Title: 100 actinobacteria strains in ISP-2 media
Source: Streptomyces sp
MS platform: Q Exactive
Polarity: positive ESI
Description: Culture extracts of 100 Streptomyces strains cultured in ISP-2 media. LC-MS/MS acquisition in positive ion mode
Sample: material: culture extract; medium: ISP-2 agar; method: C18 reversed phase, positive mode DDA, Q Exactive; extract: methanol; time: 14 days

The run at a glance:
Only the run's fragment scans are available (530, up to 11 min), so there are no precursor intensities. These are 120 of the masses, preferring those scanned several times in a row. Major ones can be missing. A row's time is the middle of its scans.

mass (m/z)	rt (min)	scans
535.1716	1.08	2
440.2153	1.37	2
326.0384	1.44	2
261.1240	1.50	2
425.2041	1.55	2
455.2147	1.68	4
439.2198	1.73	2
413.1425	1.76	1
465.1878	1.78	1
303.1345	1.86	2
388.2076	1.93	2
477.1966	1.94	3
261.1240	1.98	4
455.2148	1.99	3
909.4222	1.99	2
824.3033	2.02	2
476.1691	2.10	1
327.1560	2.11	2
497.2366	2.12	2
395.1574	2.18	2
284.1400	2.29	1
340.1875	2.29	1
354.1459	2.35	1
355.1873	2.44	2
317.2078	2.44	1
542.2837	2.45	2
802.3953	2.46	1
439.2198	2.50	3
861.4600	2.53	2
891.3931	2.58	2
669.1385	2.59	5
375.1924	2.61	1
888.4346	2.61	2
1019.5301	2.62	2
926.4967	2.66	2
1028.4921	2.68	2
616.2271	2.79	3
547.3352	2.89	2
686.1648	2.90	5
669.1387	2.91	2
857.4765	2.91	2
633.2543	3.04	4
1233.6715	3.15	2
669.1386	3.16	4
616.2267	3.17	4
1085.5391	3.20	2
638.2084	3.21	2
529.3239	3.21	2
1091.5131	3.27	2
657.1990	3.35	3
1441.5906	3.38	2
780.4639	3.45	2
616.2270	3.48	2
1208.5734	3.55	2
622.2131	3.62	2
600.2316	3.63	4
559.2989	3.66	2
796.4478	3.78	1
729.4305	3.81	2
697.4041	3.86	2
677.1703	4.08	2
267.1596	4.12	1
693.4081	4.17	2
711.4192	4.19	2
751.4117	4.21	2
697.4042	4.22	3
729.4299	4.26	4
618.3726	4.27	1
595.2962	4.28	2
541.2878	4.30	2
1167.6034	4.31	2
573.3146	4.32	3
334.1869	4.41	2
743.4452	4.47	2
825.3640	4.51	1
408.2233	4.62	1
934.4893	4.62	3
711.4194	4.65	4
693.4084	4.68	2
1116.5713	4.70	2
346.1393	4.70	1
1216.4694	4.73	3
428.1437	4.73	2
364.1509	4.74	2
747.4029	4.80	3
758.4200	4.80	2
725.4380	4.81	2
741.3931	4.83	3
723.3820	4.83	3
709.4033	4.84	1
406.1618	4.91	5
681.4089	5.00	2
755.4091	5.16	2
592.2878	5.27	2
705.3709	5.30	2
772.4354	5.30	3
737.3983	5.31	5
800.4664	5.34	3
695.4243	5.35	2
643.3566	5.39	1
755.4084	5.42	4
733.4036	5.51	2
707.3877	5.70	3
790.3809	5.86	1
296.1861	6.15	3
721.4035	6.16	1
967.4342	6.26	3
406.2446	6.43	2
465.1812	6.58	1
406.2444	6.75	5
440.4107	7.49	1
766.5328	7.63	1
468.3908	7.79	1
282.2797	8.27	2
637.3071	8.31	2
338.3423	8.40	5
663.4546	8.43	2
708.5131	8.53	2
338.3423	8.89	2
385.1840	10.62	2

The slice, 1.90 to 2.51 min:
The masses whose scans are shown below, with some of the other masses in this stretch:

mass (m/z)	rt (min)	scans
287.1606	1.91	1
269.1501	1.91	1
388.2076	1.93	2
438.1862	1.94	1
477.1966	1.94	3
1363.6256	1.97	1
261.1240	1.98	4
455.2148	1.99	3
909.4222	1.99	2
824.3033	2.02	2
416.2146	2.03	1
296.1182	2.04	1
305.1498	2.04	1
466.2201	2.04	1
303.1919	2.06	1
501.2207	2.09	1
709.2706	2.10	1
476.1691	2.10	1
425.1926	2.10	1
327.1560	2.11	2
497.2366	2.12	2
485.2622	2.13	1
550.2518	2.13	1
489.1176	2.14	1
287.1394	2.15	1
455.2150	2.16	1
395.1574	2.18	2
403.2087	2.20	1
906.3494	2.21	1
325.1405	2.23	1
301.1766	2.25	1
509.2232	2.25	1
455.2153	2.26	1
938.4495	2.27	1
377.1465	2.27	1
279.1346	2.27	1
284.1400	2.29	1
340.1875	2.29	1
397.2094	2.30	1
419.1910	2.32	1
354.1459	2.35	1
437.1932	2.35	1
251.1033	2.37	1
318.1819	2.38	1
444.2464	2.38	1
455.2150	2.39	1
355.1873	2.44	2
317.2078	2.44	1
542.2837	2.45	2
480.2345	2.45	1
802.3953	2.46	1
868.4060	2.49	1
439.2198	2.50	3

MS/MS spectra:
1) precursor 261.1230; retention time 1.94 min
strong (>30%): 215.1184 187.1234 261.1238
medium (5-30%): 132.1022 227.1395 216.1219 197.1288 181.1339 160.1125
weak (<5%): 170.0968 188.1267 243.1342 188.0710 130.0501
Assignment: Ion C14H17N2O3+, likely [M+H]+ of C14H16N2O3; structure open.
Peak assignments: m/z 160.1125 C11H14N+ loss of C3H3NO3; m/z 170.0968 C12H12N+ loss of C2H5NO3; m/z 187.1234 C12H15N2+ loss of C2H2O3; m/z 215.1184 C13H15N2O+ loss of CH2O2; m/z 261.1238 C14H17N2O3+ (precursor)
Ranked candidates for C14H16N2O3 [M+H]+: O=C(NC(Cc1ccccc1)C(=O)O)C1=NCCC1 (in silico) (7%); C#CCNCC(=O)NC(Cc1ccccc1)C(=O)O (7%); not listed (86%)

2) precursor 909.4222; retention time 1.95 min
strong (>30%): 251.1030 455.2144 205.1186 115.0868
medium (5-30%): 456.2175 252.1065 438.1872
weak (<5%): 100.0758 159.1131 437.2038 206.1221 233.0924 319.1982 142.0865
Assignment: Tentative composition C40H61N8O16+. Another ion of the same compound would help confirm this.
Peak assignments: m/z 100.0758 C5H10NO+; m/z 115.0868 C5H11N2O+; m/z 159.1131 C7H15N2O2+

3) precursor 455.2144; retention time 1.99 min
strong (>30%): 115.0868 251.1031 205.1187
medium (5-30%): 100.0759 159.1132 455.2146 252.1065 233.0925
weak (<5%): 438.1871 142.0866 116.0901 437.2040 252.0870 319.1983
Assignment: Ion C20H31N4O8+, likely [M+H]+ of C20H30N4O8; structure open. Likely class: Carboxylic acids and derivatives.
Peak assignments: m/z 100.0759 C5H10NO+; m/z 115.0868 C5H11N2O+; m/z 159.1132 C7H15N2O2+; m/z 205.1187 C8H17N2O4+; m/z 233.0925 C12H13N2O3+; m/z 251.1031 C12H15N2O4+; m/z 438.1871 C20H28N3O8+ loss of NH3; m/z 455.2146 C20H31N4O8+ (precursor)
Ranked candidates for C20H30N4O8 [M+H]+: CC(=O)N(O)CCCCC(NC(=O)C(CCCN)NC(=O)c1cccc(O)c1O)C(=O)O (in silico) (19%); not listed (81%)

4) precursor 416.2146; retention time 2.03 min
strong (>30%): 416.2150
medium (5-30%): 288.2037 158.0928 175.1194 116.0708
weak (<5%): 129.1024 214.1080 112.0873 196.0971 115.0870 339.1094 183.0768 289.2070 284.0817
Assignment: Ion C17H30N5O7+, likely [M+H]+ of C17H29N5O7; structure open.
Peak assignments: m/z 112.0873 C5H10N3+; m/z 115.0870 C5H11N2O+; m/z 116.0708 C5H10NO2+; m/z 129.1024 C6H13N2O+; m/z 158.0928 C6H12N3O2+; m/z 175.1194 C6H15N4O2+; m/z 183.0768 C8H11N2O3+; m/z 196.0971 C10H14NO3+; m/z 288.2037 C12H26N5O3+ loss of C5H4O4; m/z 416.2150 C17H30N5O7+ (precursor)

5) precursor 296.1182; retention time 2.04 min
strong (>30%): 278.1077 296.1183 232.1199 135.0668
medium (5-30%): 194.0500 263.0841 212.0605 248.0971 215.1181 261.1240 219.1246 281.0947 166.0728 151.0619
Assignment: Ion C12H18N5O2S+, likely [M+H]+ of C12H17N5O2S; structure open.
Peak assignments: m/z 135.0668 C6H7N4+ loss of C6H11NO2S; m/z 151.0619 C6H7N4O+ loss of C6H11NOS; m/z 166.0728 C6H8N5O+ loss of C6H10OS; m/z 194.0500 C7H8N5S+ loss of C5H10O2; m/z 212.0605 C7H10N5OS+ loss of C5H8O; m/z 219.1246 C11H15N4O+ loss of CH3NOS; m/z 232.1199 C11H14N5O+ loss of CH4OS; m/z 248.0971 C11H14N5S+ loss of CH4O2; m/z 263.0841 C11H13N5OS+•; m/z 278.1077 C12H16N5OS+ loss of H2O; m/z 296.1183 C12H18N5O2S+ (precursor)

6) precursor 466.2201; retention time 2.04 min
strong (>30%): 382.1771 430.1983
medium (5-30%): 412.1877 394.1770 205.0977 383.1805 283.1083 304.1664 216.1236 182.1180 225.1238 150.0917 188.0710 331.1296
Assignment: Ion C22H32N3O8+, likely [M+H]+ of C22H31N3O8; structure open.
Peak assignments: m/z 150.0917 C9H12NO+; m/z 182.1180 C10H16NO2+; m/z 188.0710 C11H10NO2+; m/z 205.0977 C11H13N2O2+; m/z 216.1236 C10H18NO4+; m/z 225.1238 C11H17N2O3+; m/z 304.1664 C16H22N3O3+ loss of C6H10O5; m/z 331.1296 C17H19N2O5+ loss of C5H13NO3; m/z 382.1771 C21H24N3O4+; m/z 394.1770 C22H24N3O4+; m/z 412.1877 C22H26N3O5+ loss of 3 H2O; m/z 430.1983 C22H28N3O6+ loss of 2 H2O

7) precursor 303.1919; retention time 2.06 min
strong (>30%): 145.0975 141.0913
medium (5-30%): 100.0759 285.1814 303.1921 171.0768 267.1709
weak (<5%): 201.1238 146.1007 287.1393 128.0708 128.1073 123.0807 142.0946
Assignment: Tentative composition C14H27N2O5+.
Peak assignments: m/z 100.0759 C5H10NO+; m/z 141.0913 C8H13O2+ loss of C6H14N2O3; m/z 145.0975 C6H13N2O2+ loss of C8H14O3; m/z 171.0768 C7H11N2O3+ loss of C7H16O2; m/z 201.1238 C9H17N2O3+ loss of C5H10O2; m/z 267.1709 C14H23N2O3+ loss of 2 H2O; m/z 285.1814 C14H25N2O4+ loss of H2O; m/z 303.1921 C14H27N2O5+ (precursor)

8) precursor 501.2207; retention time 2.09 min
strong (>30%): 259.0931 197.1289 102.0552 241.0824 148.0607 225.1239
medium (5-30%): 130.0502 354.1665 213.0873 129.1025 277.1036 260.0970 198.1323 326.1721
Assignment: Ion C21H33N4O10+, likely [M+H]+ of C21H32N4O10; structure open. Likely class: Polypeptides.
Peak assignments: m/z 102.0552 C4H8NO2+; m/z 129.1025 C6H13N2O+; m/z 130.0502 C5H8NO3+; m/z 148.0607 C5H10NO4+; m/z 197.1289 C10H17N2O2+; m/z 213.0873 C9H13N2O4+; m/z 225.1239 C11H17N2O3+; m/z 241.0824 C10H13N2O5+; m/z 259.0931 C10H15N2O6+; m/z 277.1036 C10H17N2O7+; m/z 326.1721 C15H24N3O5+ loss of C6H9NO5; m/z 354.1665 C16H24N3O6+ loss of C5H9NO4
Ranked candidates for C21H32N4O10 [M+H]+: CC(C)CC(NC(=O)C1CCC(=O)N1)C(=O)NC(CCC(=O)O)C(=O)NC(CCC(=O)O)C(=O)O (in silico) (8%); CCC(C)C(NC(=O)C1CCC(=O)N1)C(=O)NC(CCC(=O)O)C(=O)NC(CCC(=O)O)C(=O)O (in silico) (7%); not listed (85%)

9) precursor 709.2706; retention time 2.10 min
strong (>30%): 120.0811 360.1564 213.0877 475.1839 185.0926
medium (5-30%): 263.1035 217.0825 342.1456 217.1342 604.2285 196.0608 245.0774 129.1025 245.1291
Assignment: Ion C30H41N6O14+, likely [M+H]+ of C30H40N6O14; structure open. Likely class: Polypeptides.
Peak assignments: m/z 120.0811 C8H10N+; m/z 129.1025 C6H13N2O+; m/z 185.0926 C8H13N2O3+; m/z 217.1342 C13H17N2O+; m/z 245.1291 C14H17N2O2+; m/z 342.1456 C18H20N3O4+; m/z 360.1564 C18H22N3O5+

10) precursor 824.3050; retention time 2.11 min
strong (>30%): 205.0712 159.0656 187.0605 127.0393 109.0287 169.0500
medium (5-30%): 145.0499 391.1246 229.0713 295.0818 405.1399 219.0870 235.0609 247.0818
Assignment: Ion C31H54NO24+, likely [M+NH4]+ of C31H50O24; structure open.
Peak assignments: m/z 109.0287 C6H5O2+; m/z 127.0393 C6H7O3+; m/z 145.0499 C6H9O4+; m/z 159.0656 C7H11O4+; m/z 169.0500 C8H9O4+; m/z 187.0605 C8H11O5+; m/z 205.0712 C8H13O6+; m/z 219.0870 C9H15O6+; m/z 229.0713 C10H13O6+; m/z 235.0609 C12H11O5+; m/z 247.0818 C10H15O7+; m/z 295.0818 C14H15O7+; m/z 391.1246 C16H23O11+; m/z 405.1399 C17H25O11+

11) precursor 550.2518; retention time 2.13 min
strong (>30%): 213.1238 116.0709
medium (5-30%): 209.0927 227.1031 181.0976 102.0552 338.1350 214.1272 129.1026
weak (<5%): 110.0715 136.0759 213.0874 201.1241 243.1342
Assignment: Small ions: 129.1026 C6H13N2O+, 116.0709 C5H10NO2+, 102.0552 C4H8NO2+. No formula scored well. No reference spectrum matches.

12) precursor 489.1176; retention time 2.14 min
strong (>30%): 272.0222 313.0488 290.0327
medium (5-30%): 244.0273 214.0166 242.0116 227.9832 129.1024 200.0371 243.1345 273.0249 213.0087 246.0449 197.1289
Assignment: Candidate ion formulas, none certain: C19H25N2O11S+ 0.58. Top candidate: [M+H]+ of C19H24N2O11S. If C19H25N2O11S+: fragment formulas: 313.0488 C12H13N2O6S+, 290.0327 C10H12NO7S+, 272.0222 C10H10NO6S+, 246.0449 C5H12NO10+, 244.0273 C9H10NO5S+, 243.1345 C11H19N2O4+, 242.0116 C9H8NO5S+, 214.0166 C8H8NO4S+, 200.0371 C8H10NO3S+, 197.1289 C10H17N2O2+, 129.1024 C6H13N2O+. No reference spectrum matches.

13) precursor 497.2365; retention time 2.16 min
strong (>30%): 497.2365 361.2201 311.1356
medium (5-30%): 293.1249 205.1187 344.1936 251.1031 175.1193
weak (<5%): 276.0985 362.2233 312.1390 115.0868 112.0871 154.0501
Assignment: Ion C24H34N4NaO6+, likely [M+Na]+ of C24H34N4O6; structure open. Another ion of the same compound would help confirm this.
Peak assignments: m/z 112.0871 C5H10N3+; m/z 115.0868 C5H11N2O+; m/z 175.1193 C6H15N4O2+; m/z 205.1187 C8H17N2O4+; m/z 344.1936 C17H27N3NaO3+ loss of C7H7NO3; m/z 361.2201 C17H30N4NaO3+ loss of C7H4O3; m/z 497.2365 C24H34N4NaO6+ (precursor)

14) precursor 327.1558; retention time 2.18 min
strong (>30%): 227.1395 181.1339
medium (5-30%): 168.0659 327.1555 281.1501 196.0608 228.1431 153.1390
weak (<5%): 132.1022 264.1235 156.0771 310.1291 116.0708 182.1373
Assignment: Ion C15H23N2O6+, likely [M+H]+ of C15H22N2O6; structure open. Likely class: Carboxylic acids and derivatives.
Peak assignments: m/z 132.1022 C6H14NO2+ loss of C9H9NO4; m/z 153.1390 C9H17N2+ loss of C6H6O6; m/z 168.0659 C8H10NO3+ loss of C7H13NO3; m/z 181.1339 C10H17N2O+ loss of C5H6O5; m/z 196.0608 C9H10NO4+ loss of C6H13NO2; m/z 227.1395 C11H19N2O3+ loss of C4H4O3; m/z 264.1235 C14H18NO4+ loss of CH5NO2; m/z 281.1501 C14H21N2O4+ loss of CH2O2; m/z 327.1555 C15H23N2O6+ (precursor)

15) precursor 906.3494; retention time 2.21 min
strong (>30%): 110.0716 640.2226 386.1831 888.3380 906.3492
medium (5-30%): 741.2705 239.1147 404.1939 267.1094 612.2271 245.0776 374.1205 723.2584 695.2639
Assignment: Ion C38H52N9O17+, likely [M+H]+ of C38H51N9O17; structure open.
Peak assignments: m/z 110.0716 C5H8N3+; m/z 239.1147 C10H15N4O3+; m/z 888.3380 C38H50N9O16+ loss of H2O; m/z 906.3492 C38H52N9O17+ (precursor)

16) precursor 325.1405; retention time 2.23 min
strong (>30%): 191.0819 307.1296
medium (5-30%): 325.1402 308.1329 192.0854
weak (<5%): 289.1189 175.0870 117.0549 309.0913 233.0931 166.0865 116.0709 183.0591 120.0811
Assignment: Likely Quinoxalinedione + 2Methyl +, Cc1cc2[nH]c(=O)c(=O)n(CC(O)C(O)C(O)CO)c2cc1C (C15H20N2O6, [M+H]+). Likely class: Diazanaphthalenes.
Peak assignments: m/z 191.0819 C10H11N2O2+ (piece *n1c(=O)c(=O)[nH]c2cc(C)c(C)cc21); m/z 289.1189 C15H17N2O4+ loss of 2 H2O; m/z 307.1296 C15H19N2O5+ loss of H2O; m/z 325.1402 C15H21N2O6+ (precursor)
Ranked candidates for C15H20N2O6 [M+H]+: Quinoxalinedione + 2Methyl +, Cc1cc2[nH]c(=O)c(=O)n(CC(O)C(O)C(O)CO)c2cc1C (81%); not listed (19%)

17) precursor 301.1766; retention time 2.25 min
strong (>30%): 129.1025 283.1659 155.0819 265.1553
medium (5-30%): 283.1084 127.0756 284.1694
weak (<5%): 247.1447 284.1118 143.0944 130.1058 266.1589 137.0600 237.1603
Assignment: Ion C14H25N2O5+, likely [M+H]+ of C14H24N2O5; structure open. Likely class: Carboxylic acids and derivatives.
Peak assignments: m/z 127.0756 C7H11O2+ loss of C7H14N2O3; m/z 129.1025 C6H13N2O+ loss of C8H12O4; m/z 155.0819 C7H11N2O2+ loss of C7H14O3; m/z 247.1447 C14H19N2O2+ loss of 3 H2O; m/z 265.1553 C14H21N2O3+ loss of 2 H2O; m/z 283.1659 C14H23N2O4+ loss of H2O

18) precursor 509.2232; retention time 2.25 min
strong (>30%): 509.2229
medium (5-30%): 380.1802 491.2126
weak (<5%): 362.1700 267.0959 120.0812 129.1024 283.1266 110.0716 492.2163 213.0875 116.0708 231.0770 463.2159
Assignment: Ion C21H34N4NaO9+, likely [M+Na]+ of C21H34N4O9; structure open.
Peak assignments: m/z 110.0716 C5H8N3+; m/z 116.0708 C5H10NO2+; m/z 120.0812 C8H10N+; m/z 129.1024 C6H13N2O+; m/z 267.0959 C10H16N2NaO5+; m/z 283.1266 C11H20N2NaO5+; m/z 380.1802 C16H27N3NaO6+ loss of C5H7NO3; m/z 463.2159 C20H32N4NaO7+ loss of CH2O2; m/z 491.2126 C21H32N4NaO8+ loss of H2O; m/z 509.2229 C21H34N4NaO9+ (precursor)

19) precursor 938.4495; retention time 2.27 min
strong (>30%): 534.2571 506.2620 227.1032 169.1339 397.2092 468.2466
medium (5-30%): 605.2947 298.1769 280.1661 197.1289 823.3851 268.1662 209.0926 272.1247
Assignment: Small ions: 169.1339 C9H17N2O+. No formula scored well. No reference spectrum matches.

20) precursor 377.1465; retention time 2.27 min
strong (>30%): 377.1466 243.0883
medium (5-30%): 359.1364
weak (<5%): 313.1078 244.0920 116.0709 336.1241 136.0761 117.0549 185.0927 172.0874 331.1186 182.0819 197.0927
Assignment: Likely Riboflavin, Cc1cc2nc3c(=O)[nH]c(=O)nc-3n(CC(O)C(O)C(O)CO)c2cc1C (C17H20N4O6, [M+H]+). Likely class: Pteridines and derivatives.
Peak assignments: m/z 243.0883 C12H11N4O2+ (piece *n1c2nc(=O)[nH]c(=O)c-2nc2cc(C)c(C)cc21); m/z 359.1364 C17H19N4O5+ loss of H2O; m/z 377.1466 C17H21N4O6+ (precursor)
Ranked candidates for C17H20N4O6 [M+H]+: Riboflavin, Cc1cc2nc3c(=O)[nH]c(=O)nc-3n(CC(O)C(O)C(O)CO)c2cc1C (89%); not listed (11%)

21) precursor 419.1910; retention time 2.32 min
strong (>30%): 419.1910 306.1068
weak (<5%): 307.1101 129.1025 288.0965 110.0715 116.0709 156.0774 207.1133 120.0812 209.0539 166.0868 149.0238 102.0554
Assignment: Ion C18H28N4NaO6+, likely [M+Na]+ of C18H28N4O6; structure open.
Peak assignments: m/z 129.1025 C6H13N2O+; m/z 288.0965 C12H15N3NaO4+ loss of C6H13NO2; m/z 419.1910 C18H28N4NaO6+ (precursor)

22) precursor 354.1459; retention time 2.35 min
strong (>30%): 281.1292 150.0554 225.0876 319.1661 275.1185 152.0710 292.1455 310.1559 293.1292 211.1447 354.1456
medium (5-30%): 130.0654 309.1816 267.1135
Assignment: Tentatively Cc1ncc(CO)c(C2NC(C(=O)O)Cc3c2[nH]c2ccccc32)c1O or a related isomer (C19H19N3O4, [M+H]+).
Peak assignments: m/z 130.0654 C9H8N+; m/z 150.0554 C8H8NO2+; m/z 152.0710 C8H10NO2+; m/z 225.0876 C10H13N2O4+ loss of C9H7N; m/z 267.1135 C16H15N2O2+ loss of C3H5NO2; m/z 275.1185 C18H15N2O+ loss of CH5NO3; m/z 281.1292 C17H17N2O2+ loss of C2H3NO2; m/z 292.1455 C18H18N3O+ loss of CH2O3; m/z 293.1292 C18H17N2O2+ loss of CH3NO2; m/z 310.1559 C18H20N3O2+ loss of CO2; m/z 354.1456 C19H20N3O4+ (precursor)
Ranked candidates for C19H19N3O4 [M+H]+: Cc1ncc(CO)c(C2NC(C(=O)O)Cc3c2[nH]c2ccccc32)c1O (40%); Cc1ncc(CO)c(C=NC(Cc2c[nH]c3ccccc23)C(=O)O)c1O (5%); O=C(O)C1=CC(=CC=NC(Cc2c[nH]c3ccccc23)C(=O)O)CCN1 (4%); not listed (51%)

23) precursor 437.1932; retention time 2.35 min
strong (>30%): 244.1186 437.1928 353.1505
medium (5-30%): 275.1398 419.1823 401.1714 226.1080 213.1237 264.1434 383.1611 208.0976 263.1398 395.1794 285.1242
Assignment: Tentative composition C21H29N2O8+. Likely class: Carboxylic acids and derivatives.
Peak assignments: m/z 208.0976 C11H14NO3+; m/z 213.1237 C10H17N2O3+; m/z 226.1080 C11H16NO4+; m/z 244.1186 C11H18NO5+ loss of C10H11NO3; m/z 263.1398 C14H19N2O3+ loss of C7H10O5; m/z 264.1434 C11H22NO6+ loss of C10H7NO2; m/z 275.1398 C15H19N2O3+ loss of C6H10O5; m/z 285.1242 C16H17N2O3+ loss of C5H12O5; m/z 353.1505 C20H21N2O4+; m/z 383.1611 C21H23N2O5+ loss of 3 H2O; m/z 395.1794 C19H27N2O7+ loss of C2H2O; m/z 401.1714 C21H25N2O6+ loss of 2 H2O; m/z 419.1823 C21H27N2O7+ loss of H2O; m/z 437.1928 C21H29N2O8+ (precursor)

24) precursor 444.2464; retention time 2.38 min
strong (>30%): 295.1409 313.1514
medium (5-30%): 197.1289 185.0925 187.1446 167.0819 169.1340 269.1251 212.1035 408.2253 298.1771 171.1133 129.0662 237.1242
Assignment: Tentative composition C19H34N5O7+.
Peak assignments: m/z 129.0662 C5H9N2O2+; m/z 167.0819 C8H11N2O2+; m/z 169.1340 C9H17N2O+; m/z 171.1133 C8H15N2O2+; m/z 185.0925 C8H13N2O3+; m/z 187.1446 C9H19N2O2+; m/z 197.1289 C10H17N2O2+; m/z 212.1035 C9H14N3O3+; m/z 237.1242 C12H17N2O3+; m/z 269.1251 C11H17N4O4+ loss of C8H17NO3; m/z 295.1409 C13H19N4O4+ loss of C6H15NO3; m/z 298.1771 C14H24N3O4+ loss of C5H10N2O3; m/z 313.1514 C13H21N4O5+ loss of C6H13NO2; m/z 408.2253 C19H30N5O5+ loss of 2 H2O

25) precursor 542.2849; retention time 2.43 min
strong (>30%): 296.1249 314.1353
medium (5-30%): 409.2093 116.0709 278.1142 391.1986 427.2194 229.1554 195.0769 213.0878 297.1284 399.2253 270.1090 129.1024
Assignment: Tentative composition C24H40N5O9+. This scan alone may not settle the call.
Peak assignments: m/z 116.0709 C5H10NO2+; m/z 129.1024 C6H13N2O+; m/z 195.0769 C9H11N2O3+; m/z 213.0878 C9H13N2O4+; m/z 229.1554 C11H21N2O3+; m/z 270.1090 C11H16N3O5+; m/z 278.1142 C13H16N3O4+; m/z 296.1249 C13H18N3O5+; m/z 314.1353 C13H20N3O6+; m/z 391.1986 C19H27N4O5+ loss of C5H13NO4; m/z 409.2093 C19H29N4O6+ loss of C5H11NO3; m/z 427.2194 C19H31N4O7+ loss of C5H9NO2

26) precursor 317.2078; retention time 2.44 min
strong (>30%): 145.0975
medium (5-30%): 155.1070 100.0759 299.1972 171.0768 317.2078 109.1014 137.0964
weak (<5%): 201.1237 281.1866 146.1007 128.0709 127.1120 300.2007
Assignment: Ion C15H29N2O5+, likely [M+H]+ of C15H28N2O5; structure open. Likely class: Carboxylic acids and derivatives.
Peak assignments: m/z 100.0759 C5H10NO+; m/z 109.1014 C8H13+; m/z 137.0964 C9H13O+ loss of C6H16N2O4; m/z 145.0975 C6H13N2O2+ loss of C9H16O3; m/z 155.1070 C9H15O2+ loss of C6H14N2O3; m/z 171.0768 C7H11N2O3+ loss of C8H18O2; m/z 299.1972 C15H27N2O4+ loss of H2O; m/z 317.2078 C15H29N2O5+ (precursor)

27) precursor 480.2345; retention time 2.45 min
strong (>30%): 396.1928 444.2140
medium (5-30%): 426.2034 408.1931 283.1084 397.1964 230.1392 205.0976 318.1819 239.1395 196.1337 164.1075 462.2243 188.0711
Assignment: Losses from the precursor: 2 H2O to 444.2140, 3 H2O to 426.2034, C6H10O5 to 318.1819. Small ions: 164.1075 C10H14NO+. No formula scored well. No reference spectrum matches.

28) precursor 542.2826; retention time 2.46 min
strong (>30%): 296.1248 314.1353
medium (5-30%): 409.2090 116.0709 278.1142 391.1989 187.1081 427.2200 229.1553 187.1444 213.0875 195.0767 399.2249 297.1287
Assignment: Ion C24H40N5O9+, likely [M+H]+ of C24H39N5O9; structure open. This scan alone may not settle the call.
Peak assignments: m/z 116.0709 C5H10NO2+; m/z 187.1081 C8H15N2O3+; m/z 187.1444 C9H19N2O2+; m/z 195.0767 C9H11N2O3+; m/z 213.0875 C9H13N2O4+; m/z 229.1553 C11H21N2O3+; m/z 278.1142 C13H16N3O4+; m/z 296.1248 C13H18N3O5+; m/z 314.1353 C13H20N3O6+; m/z 399.2249 C18H31N4O6+ loss of C6H9NO3; m/z 409.2090 C19H29N4O6+ loss of C5H11NO3; m/z 427.2200 C19H31N4O7+ loss of C5H9NO2

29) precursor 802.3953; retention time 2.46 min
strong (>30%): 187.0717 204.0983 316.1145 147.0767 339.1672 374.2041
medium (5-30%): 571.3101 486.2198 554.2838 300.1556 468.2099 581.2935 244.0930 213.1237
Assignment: No formula scored well. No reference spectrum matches.

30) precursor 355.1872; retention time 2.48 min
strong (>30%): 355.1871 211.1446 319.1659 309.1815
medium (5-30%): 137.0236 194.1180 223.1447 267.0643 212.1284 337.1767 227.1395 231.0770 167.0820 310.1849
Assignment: Ion C17H27N2O6+, likely [M+H]+ of C17H26N2O6; structure open.
Peak assignments: m/z 137.0236 C7H5O3+; m/z 167.0820 C8H11N2O2+ loss of C9H16O4; m/z 194.1180 C11H16NO2+ loss of C6H11NO4; m/z 211.1446 C11H19N2O2+ loss of C6H8O4; m/z 212.1284 C11H18NO3+ loss of C6H9NO3; m/z 223.1447 C12H19N2O2+ loss of C5H8O4; m/z 227.1395 C11H19N2O3+ loss of C6H8O3; m/z 309.1815 C16H25N2O4+ loss of CH2O2; m/z 319.1659 C17H23N2O4+ loss of 2 H2O; m/z 337.1767 C17H25N2O5+ loss of H2O; m/z 355.1871 C17H27N2O6+ (precursor)
Ranked candidates for C17H26N2O6 [M+H]+: CC(C)CC1C(=O)N2CCCC2C2(O)OC(C(=O)O)(C(C)C)C(=O)N12 (27%); not listed (73%)

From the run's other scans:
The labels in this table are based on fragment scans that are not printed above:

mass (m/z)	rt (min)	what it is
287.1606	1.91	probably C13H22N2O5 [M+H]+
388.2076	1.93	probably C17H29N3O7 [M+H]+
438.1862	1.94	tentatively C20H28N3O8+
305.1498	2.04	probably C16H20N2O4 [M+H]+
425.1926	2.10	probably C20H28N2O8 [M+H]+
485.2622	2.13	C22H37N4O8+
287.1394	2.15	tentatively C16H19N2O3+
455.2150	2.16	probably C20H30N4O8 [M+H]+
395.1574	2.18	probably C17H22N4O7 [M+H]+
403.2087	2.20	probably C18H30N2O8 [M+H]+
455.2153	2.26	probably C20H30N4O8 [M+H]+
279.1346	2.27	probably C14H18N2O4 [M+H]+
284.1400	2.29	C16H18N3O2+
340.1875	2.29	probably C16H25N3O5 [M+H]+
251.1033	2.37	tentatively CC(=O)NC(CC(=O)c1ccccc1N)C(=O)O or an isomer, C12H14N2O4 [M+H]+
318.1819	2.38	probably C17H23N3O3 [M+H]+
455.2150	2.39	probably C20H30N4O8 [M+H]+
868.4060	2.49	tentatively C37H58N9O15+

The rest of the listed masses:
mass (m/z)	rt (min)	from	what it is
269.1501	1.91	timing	probably [M+H-H2O]+ of the molecule that gives 287.1606 (C13H22N2O5)
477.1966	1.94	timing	probably [M+Na]+ of the molecule that gives 455.2148 (C20H30N4O8)
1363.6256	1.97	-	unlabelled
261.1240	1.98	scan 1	probably C14H16N2O3 [M+H]+
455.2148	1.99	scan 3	probably C20H30N4O8 [M+H]+
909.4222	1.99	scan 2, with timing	probably [2M+H]+ of the molecule that gives 455.2148 (C20H30N4O8)
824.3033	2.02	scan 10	probably C31H50O24 [M+NH4]+
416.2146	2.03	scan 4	probably C17H29N5O7 [M+H]+
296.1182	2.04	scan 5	probably C12H17N5O2S [M+H]+
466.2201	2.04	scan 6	probably C22H31N3O8 [M+H]+
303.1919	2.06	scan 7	tentatively C14H27N2O5+
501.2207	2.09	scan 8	probably C21H32N4O10 [M+H]+
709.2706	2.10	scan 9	probably C30H40N6O14 [M+H]+
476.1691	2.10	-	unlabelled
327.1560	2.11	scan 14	probably C15H22N2O6 [M+H]+
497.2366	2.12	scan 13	probably C24H34N4O6 [M+Na]+
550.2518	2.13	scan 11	unlabelled
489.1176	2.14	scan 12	unlabelled
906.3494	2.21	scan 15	probably C38H51N9O17 [M+H]+
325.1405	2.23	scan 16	likely Quinoxalinedione + 2Methyl +, C15H20N2O6 [M+H]+
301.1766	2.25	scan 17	probably C14H24N2O5 [M+H]+
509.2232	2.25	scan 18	probably C21H34N4O9 [M+Na]+
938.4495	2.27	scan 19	unlabelled
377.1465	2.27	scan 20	likely Riboflavin, C17H20N4O6 [M+H]+
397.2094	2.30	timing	probably [M+H]+ of the molecule that gives 419.1910 (C18H28N4O6)
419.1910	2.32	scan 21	probably C18H28N4O6 [M+Na]+
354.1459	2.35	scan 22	tentatively Cc1ncc(CO)c(C2NC(C(=O)O)Cc3c2[nH]c2ccccc32)c1O or an isomer, C19H19N3O4 [M+H]+
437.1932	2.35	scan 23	tentatively C21H29N2O8+
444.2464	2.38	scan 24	tentatively C19H34N5O7+
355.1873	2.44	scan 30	probably C17H26N2O6 [M+H]+
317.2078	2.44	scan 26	probably C15H28N2O5 [M+H]+
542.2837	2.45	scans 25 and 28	probably C24H39N5O9 [M+H]+
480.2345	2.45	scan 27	unlabelled
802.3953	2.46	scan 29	unlabelled
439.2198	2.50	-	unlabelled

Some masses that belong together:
- At 1.91 min, 2 masses probably come from one molecule, C13H22N2O5: 287.1606 [M+H]+ and 269.1501 [M+H-H2O]+.
- At 1.99 min, 3 masses probably come from one molecule, C20H30N4O8: 455.2148 [M+H]+, 477.1966 [M+Na]+ and 909.4222 [2M+H]+.
- At 2.32 min, 2 masses probably come from one molecule, C18H28N4O6: 419.1910 [M+Na]+ and 397.2094 [M+H]+.